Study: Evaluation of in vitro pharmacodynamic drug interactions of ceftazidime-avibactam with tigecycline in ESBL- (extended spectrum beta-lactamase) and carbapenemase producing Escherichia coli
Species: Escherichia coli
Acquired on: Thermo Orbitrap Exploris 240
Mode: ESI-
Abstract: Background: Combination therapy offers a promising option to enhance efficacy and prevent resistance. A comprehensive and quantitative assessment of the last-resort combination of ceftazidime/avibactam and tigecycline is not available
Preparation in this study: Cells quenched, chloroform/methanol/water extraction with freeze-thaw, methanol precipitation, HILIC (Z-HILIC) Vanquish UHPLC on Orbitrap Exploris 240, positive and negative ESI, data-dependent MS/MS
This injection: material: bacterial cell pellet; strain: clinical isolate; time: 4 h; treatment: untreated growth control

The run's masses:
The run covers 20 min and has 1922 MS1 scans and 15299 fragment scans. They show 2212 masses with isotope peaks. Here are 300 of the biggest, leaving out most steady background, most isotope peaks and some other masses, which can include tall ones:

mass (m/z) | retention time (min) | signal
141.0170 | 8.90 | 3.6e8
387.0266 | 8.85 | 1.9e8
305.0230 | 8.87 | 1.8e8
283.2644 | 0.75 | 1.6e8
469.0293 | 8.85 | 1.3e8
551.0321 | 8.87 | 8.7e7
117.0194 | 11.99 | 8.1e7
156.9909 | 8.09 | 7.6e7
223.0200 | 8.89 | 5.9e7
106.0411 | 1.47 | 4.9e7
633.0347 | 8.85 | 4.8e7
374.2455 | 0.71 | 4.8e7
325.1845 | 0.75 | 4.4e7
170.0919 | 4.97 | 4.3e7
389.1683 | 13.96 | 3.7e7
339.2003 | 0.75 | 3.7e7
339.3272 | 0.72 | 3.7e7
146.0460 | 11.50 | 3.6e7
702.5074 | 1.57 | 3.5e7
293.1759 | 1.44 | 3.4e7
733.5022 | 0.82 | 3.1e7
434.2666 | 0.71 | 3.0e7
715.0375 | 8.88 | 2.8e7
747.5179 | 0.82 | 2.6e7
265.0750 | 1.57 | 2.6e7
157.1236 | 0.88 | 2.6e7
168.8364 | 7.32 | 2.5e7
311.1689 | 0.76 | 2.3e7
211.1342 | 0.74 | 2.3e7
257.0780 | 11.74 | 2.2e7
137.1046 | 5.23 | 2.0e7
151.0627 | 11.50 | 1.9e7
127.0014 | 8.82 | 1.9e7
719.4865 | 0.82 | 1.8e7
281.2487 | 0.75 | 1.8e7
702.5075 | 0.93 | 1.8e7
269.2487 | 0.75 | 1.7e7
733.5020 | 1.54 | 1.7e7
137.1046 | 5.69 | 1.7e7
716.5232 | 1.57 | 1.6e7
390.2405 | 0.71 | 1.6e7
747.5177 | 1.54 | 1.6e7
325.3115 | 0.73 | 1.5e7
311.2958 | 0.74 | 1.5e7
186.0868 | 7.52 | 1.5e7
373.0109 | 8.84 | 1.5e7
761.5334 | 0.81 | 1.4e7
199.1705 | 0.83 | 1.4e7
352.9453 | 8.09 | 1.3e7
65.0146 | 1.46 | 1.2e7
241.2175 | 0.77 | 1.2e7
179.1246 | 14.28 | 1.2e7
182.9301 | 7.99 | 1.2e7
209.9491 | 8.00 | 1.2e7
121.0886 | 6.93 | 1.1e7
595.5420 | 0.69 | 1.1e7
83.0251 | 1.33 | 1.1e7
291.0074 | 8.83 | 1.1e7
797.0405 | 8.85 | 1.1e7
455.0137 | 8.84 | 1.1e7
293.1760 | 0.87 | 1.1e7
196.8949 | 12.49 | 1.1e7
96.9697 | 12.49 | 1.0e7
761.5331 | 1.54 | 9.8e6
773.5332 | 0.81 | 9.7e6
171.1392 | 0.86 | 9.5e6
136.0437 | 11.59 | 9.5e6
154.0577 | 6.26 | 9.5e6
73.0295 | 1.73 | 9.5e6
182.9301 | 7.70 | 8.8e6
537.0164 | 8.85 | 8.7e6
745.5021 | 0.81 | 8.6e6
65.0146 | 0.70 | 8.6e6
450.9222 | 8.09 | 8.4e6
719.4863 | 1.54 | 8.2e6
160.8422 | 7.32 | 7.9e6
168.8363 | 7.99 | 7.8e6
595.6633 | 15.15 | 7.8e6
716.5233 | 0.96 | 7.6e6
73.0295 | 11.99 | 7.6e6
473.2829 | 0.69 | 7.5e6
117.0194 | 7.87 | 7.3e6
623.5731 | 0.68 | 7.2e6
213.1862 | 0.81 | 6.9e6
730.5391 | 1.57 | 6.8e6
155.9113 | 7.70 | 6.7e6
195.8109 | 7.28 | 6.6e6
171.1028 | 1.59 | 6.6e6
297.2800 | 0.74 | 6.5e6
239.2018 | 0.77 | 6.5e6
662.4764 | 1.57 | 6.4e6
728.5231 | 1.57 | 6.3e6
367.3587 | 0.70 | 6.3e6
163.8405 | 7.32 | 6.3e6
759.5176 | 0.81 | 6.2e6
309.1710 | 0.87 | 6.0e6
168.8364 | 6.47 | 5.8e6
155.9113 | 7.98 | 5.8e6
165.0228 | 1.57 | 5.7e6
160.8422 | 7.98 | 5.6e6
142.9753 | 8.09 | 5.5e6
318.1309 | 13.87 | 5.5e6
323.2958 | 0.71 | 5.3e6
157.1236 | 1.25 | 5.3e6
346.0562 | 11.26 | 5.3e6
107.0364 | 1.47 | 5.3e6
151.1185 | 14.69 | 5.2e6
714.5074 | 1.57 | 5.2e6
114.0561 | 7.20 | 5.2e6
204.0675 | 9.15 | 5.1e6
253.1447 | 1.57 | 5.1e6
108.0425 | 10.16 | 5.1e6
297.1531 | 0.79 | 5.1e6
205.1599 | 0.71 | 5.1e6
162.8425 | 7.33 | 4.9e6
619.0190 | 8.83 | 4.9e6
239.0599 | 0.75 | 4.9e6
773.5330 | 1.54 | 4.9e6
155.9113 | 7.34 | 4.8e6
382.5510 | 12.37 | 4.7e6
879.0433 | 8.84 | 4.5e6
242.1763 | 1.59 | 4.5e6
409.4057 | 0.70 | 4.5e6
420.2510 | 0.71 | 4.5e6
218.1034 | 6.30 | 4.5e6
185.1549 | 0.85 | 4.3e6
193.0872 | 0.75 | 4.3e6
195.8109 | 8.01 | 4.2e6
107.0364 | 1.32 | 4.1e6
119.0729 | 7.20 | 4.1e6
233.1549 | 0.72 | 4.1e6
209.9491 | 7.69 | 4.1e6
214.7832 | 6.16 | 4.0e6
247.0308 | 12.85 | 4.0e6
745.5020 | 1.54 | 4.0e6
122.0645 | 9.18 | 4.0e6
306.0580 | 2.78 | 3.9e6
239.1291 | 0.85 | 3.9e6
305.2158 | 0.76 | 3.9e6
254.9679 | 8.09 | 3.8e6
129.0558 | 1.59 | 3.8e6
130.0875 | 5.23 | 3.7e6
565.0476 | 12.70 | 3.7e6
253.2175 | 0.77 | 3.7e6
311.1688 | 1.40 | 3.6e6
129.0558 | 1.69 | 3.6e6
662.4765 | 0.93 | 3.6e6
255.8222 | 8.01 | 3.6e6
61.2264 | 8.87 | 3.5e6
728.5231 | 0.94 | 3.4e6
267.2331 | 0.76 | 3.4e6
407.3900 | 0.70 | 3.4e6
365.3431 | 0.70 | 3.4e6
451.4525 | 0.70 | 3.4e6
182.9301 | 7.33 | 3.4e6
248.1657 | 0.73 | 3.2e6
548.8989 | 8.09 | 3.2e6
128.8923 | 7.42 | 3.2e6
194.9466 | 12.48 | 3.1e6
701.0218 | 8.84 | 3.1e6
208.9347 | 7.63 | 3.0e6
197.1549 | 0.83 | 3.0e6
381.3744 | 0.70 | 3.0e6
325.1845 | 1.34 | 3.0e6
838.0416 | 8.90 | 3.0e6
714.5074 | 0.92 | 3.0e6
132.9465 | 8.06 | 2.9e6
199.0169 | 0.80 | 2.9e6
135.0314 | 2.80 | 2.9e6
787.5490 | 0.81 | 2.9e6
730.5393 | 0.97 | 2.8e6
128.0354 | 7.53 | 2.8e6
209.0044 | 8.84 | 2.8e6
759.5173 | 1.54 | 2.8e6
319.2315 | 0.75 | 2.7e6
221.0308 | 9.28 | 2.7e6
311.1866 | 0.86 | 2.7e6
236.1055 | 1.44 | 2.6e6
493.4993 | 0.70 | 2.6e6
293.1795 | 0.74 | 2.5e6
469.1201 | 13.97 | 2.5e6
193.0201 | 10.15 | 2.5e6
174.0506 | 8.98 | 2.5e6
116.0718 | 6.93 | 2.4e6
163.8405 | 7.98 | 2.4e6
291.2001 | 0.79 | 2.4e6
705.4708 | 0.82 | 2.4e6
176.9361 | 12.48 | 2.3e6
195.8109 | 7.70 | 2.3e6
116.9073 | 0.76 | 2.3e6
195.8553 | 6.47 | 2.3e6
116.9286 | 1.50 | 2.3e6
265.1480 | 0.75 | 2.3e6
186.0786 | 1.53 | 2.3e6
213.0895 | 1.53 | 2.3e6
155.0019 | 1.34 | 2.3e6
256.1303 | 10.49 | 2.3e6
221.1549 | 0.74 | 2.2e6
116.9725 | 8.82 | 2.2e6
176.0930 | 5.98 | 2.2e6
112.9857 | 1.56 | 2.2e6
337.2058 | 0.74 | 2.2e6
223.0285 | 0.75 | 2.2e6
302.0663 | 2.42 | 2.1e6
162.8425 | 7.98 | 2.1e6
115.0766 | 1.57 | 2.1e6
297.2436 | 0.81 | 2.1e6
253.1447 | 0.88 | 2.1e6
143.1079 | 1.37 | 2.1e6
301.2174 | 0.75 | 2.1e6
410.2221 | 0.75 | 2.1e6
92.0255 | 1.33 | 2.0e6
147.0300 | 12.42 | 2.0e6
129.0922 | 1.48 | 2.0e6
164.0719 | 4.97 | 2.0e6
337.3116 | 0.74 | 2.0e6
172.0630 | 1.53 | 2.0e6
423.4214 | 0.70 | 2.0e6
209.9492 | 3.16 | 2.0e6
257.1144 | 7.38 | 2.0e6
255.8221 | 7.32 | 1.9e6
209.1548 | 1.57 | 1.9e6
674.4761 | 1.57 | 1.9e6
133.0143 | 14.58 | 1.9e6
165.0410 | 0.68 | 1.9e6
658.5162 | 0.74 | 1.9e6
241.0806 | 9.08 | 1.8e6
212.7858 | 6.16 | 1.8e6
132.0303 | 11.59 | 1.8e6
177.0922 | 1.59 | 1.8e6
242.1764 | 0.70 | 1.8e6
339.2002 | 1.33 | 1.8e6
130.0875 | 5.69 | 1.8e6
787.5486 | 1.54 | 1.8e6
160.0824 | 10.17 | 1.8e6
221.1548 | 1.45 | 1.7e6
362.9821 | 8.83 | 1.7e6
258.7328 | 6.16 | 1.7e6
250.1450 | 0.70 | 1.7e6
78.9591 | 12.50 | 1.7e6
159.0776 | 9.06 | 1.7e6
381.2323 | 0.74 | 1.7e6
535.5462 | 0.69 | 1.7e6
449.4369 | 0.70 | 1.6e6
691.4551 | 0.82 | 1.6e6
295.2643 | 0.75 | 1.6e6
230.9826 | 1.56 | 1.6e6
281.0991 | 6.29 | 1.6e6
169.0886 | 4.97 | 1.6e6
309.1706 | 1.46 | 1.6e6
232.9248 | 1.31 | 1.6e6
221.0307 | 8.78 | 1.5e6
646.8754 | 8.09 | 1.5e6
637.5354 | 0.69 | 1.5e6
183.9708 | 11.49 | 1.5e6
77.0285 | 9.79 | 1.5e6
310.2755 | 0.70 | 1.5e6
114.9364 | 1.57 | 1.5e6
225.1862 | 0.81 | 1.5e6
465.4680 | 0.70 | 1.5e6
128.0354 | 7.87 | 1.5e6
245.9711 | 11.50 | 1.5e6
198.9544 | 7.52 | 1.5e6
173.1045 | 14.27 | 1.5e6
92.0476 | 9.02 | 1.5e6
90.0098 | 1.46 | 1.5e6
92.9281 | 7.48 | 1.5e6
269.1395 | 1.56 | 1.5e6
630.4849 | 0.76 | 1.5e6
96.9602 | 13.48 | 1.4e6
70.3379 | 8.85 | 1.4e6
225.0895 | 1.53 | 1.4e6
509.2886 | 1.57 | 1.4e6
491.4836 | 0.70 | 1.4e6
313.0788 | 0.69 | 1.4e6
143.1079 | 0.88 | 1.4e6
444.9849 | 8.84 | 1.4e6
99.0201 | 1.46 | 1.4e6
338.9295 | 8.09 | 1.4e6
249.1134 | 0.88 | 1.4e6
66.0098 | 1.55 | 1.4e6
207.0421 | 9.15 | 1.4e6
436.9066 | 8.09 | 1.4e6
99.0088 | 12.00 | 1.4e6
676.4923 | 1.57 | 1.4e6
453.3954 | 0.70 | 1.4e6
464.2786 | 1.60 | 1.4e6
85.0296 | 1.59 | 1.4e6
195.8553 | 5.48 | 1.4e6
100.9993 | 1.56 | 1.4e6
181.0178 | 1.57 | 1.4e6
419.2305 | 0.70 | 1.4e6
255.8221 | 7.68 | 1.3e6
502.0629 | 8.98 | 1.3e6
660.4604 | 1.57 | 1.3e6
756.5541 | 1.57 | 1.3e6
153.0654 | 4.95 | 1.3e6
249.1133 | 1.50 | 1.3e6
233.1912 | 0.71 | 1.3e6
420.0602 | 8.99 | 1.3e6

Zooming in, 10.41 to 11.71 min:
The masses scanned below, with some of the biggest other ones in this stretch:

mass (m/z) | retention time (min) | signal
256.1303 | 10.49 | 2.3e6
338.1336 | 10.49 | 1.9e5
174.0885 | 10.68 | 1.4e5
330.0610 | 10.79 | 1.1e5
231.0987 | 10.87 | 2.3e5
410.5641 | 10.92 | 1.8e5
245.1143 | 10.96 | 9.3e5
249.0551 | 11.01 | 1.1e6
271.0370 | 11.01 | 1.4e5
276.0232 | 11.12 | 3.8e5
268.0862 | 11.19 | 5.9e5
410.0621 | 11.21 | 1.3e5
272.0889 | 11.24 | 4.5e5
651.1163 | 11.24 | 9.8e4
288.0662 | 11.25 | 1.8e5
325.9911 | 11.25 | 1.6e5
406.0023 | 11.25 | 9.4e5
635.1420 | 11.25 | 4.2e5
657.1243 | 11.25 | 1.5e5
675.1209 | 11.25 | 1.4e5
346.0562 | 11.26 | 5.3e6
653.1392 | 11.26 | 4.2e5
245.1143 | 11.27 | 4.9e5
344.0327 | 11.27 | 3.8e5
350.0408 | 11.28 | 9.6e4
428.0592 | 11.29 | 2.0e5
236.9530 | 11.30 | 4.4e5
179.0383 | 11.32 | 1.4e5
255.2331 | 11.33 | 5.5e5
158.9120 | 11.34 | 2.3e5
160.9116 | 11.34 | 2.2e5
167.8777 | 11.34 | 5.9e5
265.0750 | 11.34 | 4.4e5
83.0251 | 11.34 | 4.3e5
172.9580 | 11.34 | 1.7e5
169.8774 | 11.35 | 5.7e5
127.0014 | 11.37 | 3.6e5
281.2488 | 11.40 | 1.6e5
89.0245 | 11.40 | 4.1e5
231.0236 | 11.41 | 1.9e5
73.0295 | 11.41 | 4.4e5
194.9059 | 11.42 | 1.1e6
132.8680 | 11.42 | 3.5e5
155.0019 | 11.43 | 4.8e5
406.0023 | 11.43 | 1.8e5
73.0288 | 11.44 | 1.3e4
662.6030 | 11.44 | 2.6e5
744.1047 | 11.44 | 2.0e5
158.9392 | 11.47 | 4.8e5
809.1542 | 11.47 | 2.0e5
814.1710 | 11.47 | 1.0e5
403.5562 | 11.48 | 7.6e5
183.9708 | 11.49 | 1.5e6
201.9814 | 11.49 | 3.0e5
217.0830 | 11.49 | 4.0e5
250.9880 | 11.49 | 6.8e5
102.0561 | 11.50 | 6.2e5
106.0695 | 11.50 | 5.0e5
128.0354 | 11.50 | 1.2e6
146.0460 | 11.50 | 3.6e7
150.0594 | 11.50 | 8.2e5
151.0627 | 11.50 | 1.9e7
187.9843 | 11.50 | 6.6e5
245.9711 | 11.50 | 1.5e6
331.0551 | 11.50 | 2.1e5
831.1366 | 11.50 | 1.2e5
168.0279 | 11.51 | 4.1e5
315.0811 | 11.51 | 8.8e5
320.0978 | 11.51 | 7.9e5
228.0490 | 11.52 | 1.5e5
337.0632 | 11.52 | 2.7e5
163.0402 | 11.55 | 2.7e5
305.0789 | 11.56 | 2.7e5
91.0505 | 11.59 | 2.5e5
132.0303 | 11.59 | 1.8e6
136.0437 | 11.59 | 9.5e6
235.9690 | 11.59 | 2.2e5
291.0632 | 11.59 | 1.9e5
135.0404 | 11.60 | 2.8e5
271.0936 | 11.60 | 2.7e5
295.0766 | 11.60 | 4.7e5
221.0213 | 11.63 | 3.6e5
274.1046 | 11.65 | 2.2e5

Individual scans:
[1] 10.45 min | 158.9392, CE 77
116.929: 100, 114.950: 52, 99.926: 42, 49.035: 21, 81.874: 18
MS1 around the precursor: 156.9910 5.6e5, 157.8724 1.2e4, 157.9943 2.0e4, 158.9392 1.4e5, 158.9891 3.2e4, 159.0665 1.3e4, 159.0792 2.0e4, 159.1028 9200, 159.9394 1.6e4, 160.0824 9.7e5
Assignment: Reads as metal adduct ion.

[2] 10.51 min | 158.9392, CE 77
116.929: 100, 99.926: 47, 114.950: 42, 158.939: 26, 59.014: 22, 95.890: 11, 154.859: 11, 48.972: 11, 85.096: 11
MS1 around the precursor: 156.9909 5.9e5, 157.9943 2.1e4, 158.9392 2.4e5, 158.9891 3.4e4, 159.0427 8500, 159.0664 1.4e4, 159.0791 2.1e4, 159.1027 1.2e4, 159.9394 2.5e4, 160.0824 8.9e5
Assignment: Reads as inorganic or metal-containing ion.

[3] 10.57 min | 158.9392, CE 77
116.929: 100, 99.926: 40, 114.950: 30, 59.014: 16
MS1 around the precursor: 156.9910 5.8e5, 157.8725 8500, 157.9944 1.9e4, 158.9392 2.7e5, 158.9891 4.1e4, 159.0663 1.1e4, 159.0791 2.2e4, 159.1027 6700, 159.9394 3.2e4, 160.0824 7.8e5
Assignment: Reads as inorganic or metal-containing ion.

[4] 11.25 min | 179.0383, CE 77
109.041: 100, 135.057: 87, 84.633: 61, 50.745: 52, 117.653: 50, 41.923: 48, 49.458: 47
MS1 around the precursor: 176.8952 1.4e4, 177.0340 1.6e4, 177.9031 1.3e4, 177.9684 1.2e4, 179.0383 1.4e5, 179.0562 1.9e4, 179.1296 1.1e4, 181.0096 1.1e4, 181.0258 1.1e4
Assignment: Best ion formula, uncertain: C6H11O4S-. Another ion of the same compound would help confirm this. Some main peaks are unassigned, so the spectrum may be mixed.

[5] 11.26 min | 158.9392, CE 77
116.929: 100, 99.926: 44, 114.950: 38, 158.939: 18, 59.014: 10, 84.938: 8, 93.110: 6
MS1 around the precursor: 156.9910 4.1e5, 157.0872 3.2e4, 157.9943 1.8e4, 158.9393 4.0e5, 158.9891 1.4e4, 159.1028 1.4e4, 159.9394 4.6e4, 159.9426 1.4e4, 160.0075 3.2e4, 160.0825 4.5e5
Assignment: Reads as inorganic or metal-containing ion.

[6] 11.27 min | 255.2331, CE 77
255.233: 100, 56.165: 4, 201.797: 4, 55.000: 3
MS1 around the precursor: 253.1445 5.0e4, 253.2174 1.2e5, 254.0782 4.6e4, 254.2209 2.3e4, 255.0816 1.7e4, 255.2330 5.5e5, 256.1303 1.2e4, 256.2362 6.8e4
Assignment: Best ion formula, uncertain: C16H31O2-. This scan alone may not settle the call.

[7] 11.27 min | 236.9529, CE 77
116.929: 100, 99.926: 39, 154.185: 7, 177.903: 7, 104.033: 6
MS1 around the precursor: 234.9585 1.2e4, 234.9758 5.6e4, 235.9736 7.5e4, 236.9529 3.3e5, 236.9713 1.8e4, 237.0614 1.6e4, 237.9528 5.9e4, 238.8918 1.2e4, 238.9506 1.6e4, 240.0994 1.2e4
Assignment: Reads as iron adduct ion (FeC5H9O5S-).

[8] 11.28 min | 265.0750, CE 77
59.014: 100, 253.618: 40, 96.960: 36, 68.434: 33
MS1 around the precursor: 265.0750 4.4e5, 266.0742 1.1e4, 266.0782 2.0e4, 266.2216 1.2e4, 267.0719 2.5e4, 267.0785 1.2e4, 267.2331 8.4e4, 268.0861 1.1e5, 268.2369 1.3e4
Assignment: Best ion formula, uncertain: C10H17O6S-. This scan alone may not settle the call.
Assigned peaks: 59.014 C2H3O2- | 96.960 HO4S-

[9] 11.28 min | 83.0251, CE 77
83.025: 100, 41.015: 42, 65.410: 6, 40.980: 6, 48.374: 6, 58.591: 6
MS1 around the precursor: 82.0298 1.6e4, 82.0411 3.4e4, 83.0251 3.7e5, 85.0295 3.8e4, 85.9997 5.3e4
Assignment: Ion formula C3H3N2O-; adduct and structure open. This scan alone may not settle the call.

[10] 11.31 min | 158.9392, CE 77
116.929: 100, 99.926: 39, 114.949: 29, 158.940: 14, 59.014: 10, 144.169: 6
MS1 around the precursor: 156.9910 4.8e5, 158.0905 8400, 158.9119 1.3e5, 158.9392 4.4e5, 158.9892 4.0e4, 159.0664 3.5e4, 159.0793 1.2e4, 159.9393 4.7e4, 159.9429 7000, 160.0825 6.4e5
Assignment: Reads as inorganic or metal-containing ion.

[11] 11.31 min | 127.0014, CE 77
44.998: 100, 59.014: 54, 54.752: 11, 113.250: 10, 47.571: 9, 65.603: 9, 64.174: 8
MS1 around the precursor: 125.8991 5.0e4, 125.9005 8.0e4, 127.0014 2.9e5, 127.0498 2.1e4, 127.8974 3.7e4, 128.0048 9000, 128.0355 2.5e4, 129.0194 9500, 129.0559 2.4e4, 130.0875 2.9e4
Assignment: Reads as salt cluster ion (C3H4O4Na-).

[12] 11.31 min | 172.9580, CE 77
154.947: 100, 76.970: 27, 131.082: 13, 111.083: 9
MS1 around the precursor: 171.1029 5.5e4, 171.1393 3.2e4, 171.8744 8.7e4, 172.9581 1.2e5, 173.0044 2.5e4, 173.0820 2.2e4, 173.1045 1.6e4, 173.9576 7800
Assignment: Reads as inorganic or metal-containing ion.

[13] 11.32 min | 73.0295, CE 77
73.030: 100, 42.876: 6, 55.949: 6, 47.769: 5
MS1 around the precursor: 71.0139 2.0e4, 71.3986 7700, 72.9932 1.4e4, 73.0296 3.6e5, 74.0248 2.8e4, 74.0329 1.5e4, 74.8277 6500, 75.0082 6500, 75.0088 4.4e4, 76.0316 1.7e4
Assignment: Ion formula C3H5O2-; adduct and structure open. This scan alone may not settle the call.

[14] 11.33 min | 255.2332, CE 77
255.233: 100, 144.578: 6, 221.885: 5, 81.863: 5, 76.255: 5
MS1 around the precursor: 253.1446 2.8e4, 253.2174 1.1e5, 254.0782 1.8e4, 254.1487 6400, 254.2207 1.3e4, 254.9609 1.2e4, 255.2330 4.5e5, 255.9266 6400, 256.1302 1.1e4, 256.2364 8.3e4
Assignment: Best ion formula, uncertain: C16H31O2-. This scan alone may not settle the call.

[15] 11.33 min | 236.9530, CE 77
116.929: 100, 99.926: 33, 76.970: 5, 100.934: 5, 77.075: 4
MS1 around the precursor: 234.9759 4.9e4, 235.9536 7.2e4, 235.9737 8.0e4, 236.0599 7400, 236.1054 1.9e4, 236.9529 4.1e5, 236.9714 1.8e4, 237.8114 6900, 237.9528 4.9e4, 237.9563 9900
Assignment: Reads as inorganic or metal-containing ion. This scan alone may not settle the call.

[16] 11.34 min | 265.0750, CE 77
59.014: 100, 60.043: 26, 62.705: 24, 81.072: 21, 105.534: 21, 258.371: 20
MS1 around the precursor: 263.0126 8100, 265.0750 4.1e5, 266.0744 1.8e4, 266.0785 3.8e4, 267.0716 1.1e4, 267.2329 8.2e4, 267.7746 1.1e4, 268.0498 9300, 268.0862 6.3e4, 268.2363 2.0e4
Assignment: Ion formula C10H17O6S-; adduct and structure open. This scan alone may not settle the call.

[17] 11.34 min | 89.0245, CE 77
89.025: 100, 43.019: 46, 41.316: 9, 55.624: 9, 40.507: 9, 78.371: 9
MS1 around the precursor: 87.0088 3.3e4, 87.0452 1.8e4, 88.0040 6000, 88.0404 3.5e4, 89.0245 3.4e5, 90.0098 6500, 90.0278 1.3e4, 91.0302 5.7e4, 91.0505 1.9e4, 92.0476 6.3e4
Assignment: Ion formula C3H5O3-; adduct and structure open. This scan alone may not settle the call.
Assigned peaks: 43.019 C2H3O- (loss of CH2O2) | 89.025 precursor

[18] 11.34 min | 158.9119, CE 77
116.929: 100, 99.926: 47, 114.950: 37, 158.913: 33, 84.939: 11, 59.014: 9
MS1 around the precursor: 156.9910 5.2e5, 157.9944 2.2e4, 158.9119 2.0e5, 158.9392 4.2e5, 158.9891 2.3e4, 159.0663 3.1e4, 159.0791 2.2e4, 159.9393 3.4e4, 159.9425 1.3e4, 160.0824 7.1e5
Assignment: Reads as inorganic or metal-containing ion. The spectrum may be mixed.

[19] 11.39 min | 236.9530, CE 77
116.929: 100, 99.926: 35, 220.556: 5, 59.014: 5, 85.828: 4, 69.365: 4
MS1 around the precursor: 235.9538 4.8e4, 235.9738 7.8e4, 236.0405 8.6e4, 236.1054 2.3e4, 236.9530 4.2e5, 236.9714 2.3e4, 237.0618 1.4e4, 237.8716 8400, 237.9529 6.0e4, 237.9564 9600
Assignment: Reads as inorganic or metal-containing ion. This scan alone may not settle the call.

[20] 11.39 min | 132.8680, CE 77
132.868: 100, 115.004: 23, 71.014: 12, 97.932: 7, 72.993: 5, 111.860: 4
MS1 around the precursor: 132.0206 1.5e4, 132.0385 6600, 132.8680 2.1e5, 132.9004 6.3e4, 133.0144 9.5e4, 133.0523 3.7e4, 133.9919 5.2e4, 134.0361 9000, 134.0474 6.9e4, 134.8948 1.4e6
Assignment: No formula scored well. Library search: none. The spectrum may be mixed.

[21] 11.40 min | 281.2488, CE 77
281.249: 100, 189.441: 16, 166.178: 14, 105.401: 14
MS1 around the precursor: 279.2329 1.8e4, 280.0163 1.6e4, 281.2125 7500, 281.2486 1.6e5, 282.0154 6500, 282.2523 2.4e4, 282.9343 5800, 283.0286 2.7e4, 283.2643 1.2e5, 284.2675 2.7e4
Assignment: Ion formula C18H33O2-; adduct and structure open. This scan alone may not settle the call.

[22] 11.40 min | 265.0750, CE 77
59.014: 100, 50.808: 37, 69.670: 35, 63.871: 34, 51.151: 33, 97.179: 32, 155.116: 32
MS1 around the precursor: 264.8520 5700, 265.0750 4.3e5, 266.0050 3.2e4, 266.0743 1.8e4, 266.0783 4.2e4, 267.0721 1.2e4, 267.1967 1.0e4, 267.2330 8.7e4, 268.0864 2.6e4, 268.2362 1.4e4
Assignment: Best ion formula, uncertain: C10H17O6S-. This scan alone may not settle the call. Some main peaks are unassigned, so the spectrum may be mixed.

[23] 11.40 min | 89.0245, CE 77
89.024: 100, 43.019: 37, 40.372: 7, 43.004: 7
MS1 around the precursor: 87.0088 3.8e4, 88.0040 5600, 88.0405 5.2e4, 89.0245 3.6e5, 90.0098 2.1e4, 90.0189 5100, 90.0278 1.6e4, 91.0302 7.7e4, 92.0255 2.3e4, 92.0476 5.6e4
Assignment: Ion formula C3H5O3-; adduct and structure open.
Assigned peaks: 43.019 C2H3O- (loss of CH2O2) | 89.024 precursor

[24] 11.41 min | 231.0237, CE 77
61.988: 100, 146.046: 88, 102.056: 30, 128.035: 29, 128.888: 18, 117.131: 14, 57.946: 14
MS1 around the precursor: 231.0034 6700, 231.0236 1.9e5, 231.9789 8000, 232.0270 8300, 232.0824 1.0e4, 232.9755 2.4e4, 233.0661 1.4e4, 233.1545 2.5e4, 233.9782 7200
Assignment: No formula scored well. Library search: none.

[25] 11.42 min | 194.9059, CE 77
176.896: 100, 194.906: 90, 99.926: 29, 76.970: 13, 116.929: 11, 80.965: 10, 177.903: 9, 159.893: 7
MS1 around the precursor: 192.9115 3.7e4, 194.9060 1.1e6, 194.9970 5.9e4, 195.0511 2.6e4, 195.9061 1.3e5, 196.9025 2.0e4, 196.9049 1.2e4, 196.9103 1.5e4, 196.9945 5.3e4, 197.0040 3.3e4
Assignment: Reads as inorganic or metal-containing ion.

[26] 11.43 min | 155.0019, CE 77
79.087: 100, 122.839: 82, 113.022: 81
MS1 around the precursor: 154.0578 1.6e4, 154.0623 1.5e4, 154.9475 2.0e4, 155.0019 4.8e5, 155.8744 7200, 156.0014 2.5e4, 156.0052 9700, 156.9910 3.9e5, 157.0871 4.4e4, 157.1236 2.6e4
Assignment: Best ion formula, uncertain: C3H7O5S-. This scan alone may not settle the call. Some main peaks are unassigned, so the spectrum may be mixed.

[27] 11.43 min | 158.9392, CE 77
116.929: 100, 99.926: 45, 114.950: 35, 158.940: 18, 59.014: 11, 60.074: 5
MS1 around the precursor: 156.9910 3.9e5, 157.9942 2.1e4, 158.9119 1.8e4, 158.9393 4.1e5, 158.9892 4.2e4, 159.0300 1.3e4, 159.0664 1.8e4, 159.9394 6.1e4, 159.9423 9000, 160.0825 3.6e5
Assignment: Reads as inorganic or metal-containing ion.

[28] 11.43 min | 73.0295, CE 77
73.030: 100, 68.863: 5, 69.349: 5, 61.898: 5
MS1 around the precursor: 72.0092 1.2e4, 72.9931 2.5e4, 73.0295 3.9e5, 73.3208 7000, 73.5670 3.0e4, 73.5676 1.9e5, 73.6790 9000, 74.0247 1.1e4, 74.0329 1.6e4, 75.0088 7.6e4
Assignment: Ion formula C3H5O2-; adduct and structure open. This scan alone may not settle the call.

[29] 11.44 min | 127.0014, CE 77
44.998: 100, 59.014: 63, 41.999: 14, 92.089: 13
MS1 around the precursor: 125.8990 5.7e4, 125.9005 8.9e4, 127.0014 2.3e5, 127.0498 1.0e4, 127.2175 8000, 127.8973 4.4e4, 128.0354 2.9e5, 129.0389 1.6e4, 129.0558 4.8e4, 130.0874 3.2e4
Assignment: Reads as salt cluster ion (C3H4O4Na-).

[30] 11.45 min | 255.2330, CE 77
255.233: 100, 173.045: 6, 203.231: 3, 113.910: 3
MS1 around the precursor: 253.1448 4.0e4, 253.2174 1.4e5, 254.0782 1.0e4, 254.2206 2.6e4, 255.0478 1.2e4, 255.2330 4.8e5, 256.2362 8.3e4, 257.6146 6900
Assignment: Best ion formula, uncertain: C16H31O2-.

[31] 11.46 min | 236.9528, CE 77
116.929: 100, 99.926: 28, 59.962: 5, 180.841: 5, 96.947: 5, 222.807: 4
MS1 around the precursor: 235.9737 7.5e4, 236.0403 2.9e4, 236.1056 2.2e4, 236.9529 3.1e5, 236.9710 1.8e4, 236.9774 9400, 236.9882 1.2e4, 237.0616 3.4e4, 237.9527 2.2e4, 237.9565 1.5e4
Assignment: Reads as inorganic or metal-containing ion. This scan alone may not settle the call.

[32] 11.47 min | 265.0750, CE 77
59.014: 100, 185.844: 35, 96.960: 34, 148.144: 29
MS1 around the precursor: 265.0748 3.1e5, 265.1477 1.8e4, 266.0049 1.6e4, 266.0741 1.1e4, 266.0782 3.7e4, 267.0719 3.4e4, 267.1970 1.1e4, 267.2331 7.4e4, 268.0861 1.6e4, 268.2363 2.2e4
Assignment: Best ion formula, uncertain: C10H17O6S-.
Assigned peaks: 59.014 C2H3O2- | 96.960 HO4S-

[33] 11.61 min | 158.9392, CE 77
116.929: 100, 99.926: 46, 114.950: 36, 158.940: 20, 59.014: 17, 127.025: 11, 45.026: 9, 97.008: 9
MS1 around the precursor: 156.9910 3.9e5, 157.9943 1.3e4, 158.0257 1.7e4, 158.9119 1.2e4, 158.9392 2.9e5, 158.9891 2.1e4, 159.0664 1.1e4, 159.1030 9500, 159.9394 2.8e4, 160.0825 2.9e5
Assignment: Reads as inorganic or metal-containing ion.

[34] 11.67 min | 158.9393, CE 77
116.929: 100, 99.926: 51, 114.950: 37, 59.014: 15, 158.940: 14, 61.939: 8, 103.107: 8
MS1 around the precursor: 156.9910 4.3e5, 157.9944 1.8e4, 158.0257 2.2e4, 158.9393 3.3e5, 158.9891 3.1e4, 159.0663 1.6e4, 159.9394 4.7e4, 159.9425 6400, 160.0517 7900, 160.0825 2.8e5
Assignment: Reads as inorganic or metal-containing ion.

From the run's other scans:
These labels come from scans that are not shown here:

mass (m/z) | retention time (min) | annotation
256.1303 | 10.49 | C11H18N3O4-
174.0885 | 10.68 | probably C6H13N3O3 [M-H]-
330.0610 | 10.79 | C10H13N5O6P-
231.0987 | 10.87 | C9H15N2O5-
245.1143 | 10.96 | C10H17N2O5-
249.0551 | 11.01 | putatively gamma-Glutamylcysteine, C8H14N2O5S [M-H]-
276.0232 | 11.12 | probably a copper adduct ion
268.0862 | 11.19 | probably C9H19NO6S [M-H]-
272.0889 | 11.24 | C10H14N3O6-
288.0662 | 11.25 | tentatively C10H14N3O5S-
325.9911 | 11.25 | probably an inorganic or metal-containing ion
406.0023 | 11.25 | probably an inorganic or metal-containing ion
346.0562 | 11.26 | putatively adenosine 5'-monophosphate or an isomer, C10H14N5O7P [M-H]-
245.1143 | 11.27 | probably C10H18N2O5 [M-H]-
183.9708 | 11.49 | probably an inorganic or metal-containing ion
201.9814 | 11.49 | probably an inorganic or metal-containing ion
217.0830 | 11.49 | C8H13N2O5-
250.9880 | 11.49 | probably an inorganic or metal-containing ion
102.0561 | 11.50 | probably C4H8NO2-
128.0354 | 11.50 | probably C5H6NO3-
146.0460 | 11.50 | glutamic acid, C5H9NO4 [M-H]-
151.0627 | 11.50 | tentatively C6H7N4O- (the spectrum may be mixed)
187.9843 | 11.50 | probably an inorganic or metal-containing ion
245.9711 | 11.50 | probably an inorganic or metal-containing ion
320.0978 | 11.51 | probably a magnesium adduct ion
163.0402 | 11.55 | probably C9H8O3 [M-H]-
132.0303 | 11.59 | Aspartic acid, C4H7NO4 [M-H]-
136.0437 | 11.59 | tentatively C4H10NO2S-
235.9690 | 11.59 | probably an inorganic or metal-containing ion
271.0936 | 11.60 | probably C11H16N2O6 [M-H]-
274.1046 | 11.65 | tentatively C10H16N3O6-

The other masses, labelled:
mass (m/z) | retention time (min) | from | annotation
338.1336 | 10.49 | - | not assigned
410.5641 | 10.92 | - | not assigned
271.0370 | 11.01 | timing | probably [M+Na-2H]- of the molecule that gives 249.0551 (putatively gamma-Glutamylcysteine)
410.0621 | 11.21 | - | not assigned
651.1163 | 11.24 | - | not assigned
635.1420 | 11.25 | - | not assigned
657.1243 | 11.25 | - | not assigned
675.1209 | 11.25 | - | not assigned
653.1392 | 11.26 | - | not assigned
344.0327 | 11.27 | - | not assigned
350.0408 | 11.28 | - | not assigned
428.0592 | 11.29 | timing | probably [M-H+CH3COONa]- of the molecule that gives 346.0562 (putatively adenosine 5'-monophosphate or an isomer)
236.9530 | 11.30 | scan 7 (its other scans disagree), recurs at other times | probably an iron adduct ion (perhaps background, or a peak's tail)
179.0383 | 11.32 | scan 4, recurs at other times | tentatively C6H11O4S- (the spectrum may be mixed) (perhaps background, or a peak's tail)
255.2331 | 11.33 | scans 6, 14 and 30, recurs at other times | tentatively C16H31O2- (perhaps background, or a peak's tail)
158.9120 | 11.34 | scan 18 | probably an inorganic or metal-containing ion
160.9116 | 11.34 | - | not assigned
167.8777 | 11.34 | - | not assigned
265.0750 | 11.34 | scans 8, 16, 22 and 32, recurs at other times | tentatively C10H17O6S- (perhaps background, or a peak's tail)
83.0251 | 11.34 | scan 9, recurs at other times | probably C3H3N2O- (perhaps background, or a peak's tail)
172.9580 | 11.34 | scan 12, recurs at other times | probably an inorganic or metal-containing ion (perhaps background, or a peak's tail)
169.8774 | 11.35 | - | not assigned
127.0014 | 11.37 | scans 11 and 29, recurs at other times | probably a salt cluster ion (perhaps background, or a peak's tail)
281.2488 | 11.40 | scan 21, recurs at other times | probably C18H33O2- (perhaps background, or a peak's tail)
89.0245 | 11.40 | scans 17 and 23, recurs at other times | probably C3H5O3- (perhaps background, or a peak's tail)
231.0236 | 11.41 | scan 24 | not assigned
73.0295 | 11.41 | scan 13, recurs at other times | probably C3H5O2- (perhaps background, or a peak's tail)
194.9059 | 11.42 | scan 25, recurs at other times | probably an inorganic or metal-containing ion (perhaps background, or a peak's tail)
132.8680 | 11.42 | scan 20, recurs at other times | not assigned (perhaps background, or a peak's tail)
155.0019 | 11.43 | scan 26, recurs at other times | tentatively C3H7O5S- (the spectrum may be mixed) (perhaps background, or a peak's tail)
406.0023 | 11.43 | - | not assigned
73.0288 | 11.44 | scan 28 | probably C3H5O2-
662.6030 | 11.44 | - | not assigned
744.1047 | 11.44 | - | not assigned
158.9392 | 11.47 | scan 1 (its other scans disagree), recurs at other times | probably a metal adduct ion (perhaps background, or a peak's tail)
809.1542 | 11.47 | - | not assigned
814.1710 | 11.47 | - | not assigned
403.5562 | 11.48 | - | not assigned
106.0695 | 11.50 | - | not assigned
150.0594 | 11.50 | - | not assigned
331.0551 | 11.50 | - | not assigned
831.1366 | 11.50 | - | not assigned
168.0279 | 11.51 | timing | probably [M+Na-2H]- of the molecule that gives 146.0460 (glutamic acid)
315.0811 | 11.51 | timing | probably [2M+Na-2H]- of the molecule that gives 146.0460 (glutamic acid)
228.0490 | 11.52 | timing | probably [M-H+CH3COONa]- of the molecule that gives 146.0460 (glutamic acid)
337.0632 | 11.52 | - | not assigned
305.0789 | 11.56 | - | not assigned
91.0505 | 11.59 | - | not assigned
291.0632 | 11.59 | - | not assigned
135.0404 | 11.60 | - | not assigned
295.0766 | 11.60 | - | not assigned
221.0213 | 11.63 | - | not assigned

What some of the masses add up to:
- At 11.01 min, 2 masses probably come from one molecule, putatively gamma-Glutamylcysteine (C8H14N2O5S): 249.0551 [M-H]- and 271.0370 [M+Na-2H]-.
- At 11.26 min, 2 masses probably come from one molecule, putatively adenosine 5'-monophosphate or an isomer (C10H14N5O7P): 346.0562 [M-H]- and 428.0592 [M-H+CH3COONa]-.
- At 11.50 min, 4 masses probably come from one molecule, glutamic acid (C5H9NO4): 146.0460 [M-H]-, 168.0279 [M+Na-2H]-, 228.0490 [M-H+CH3COONa]- and 315.0811 [2M+Na-2H]-.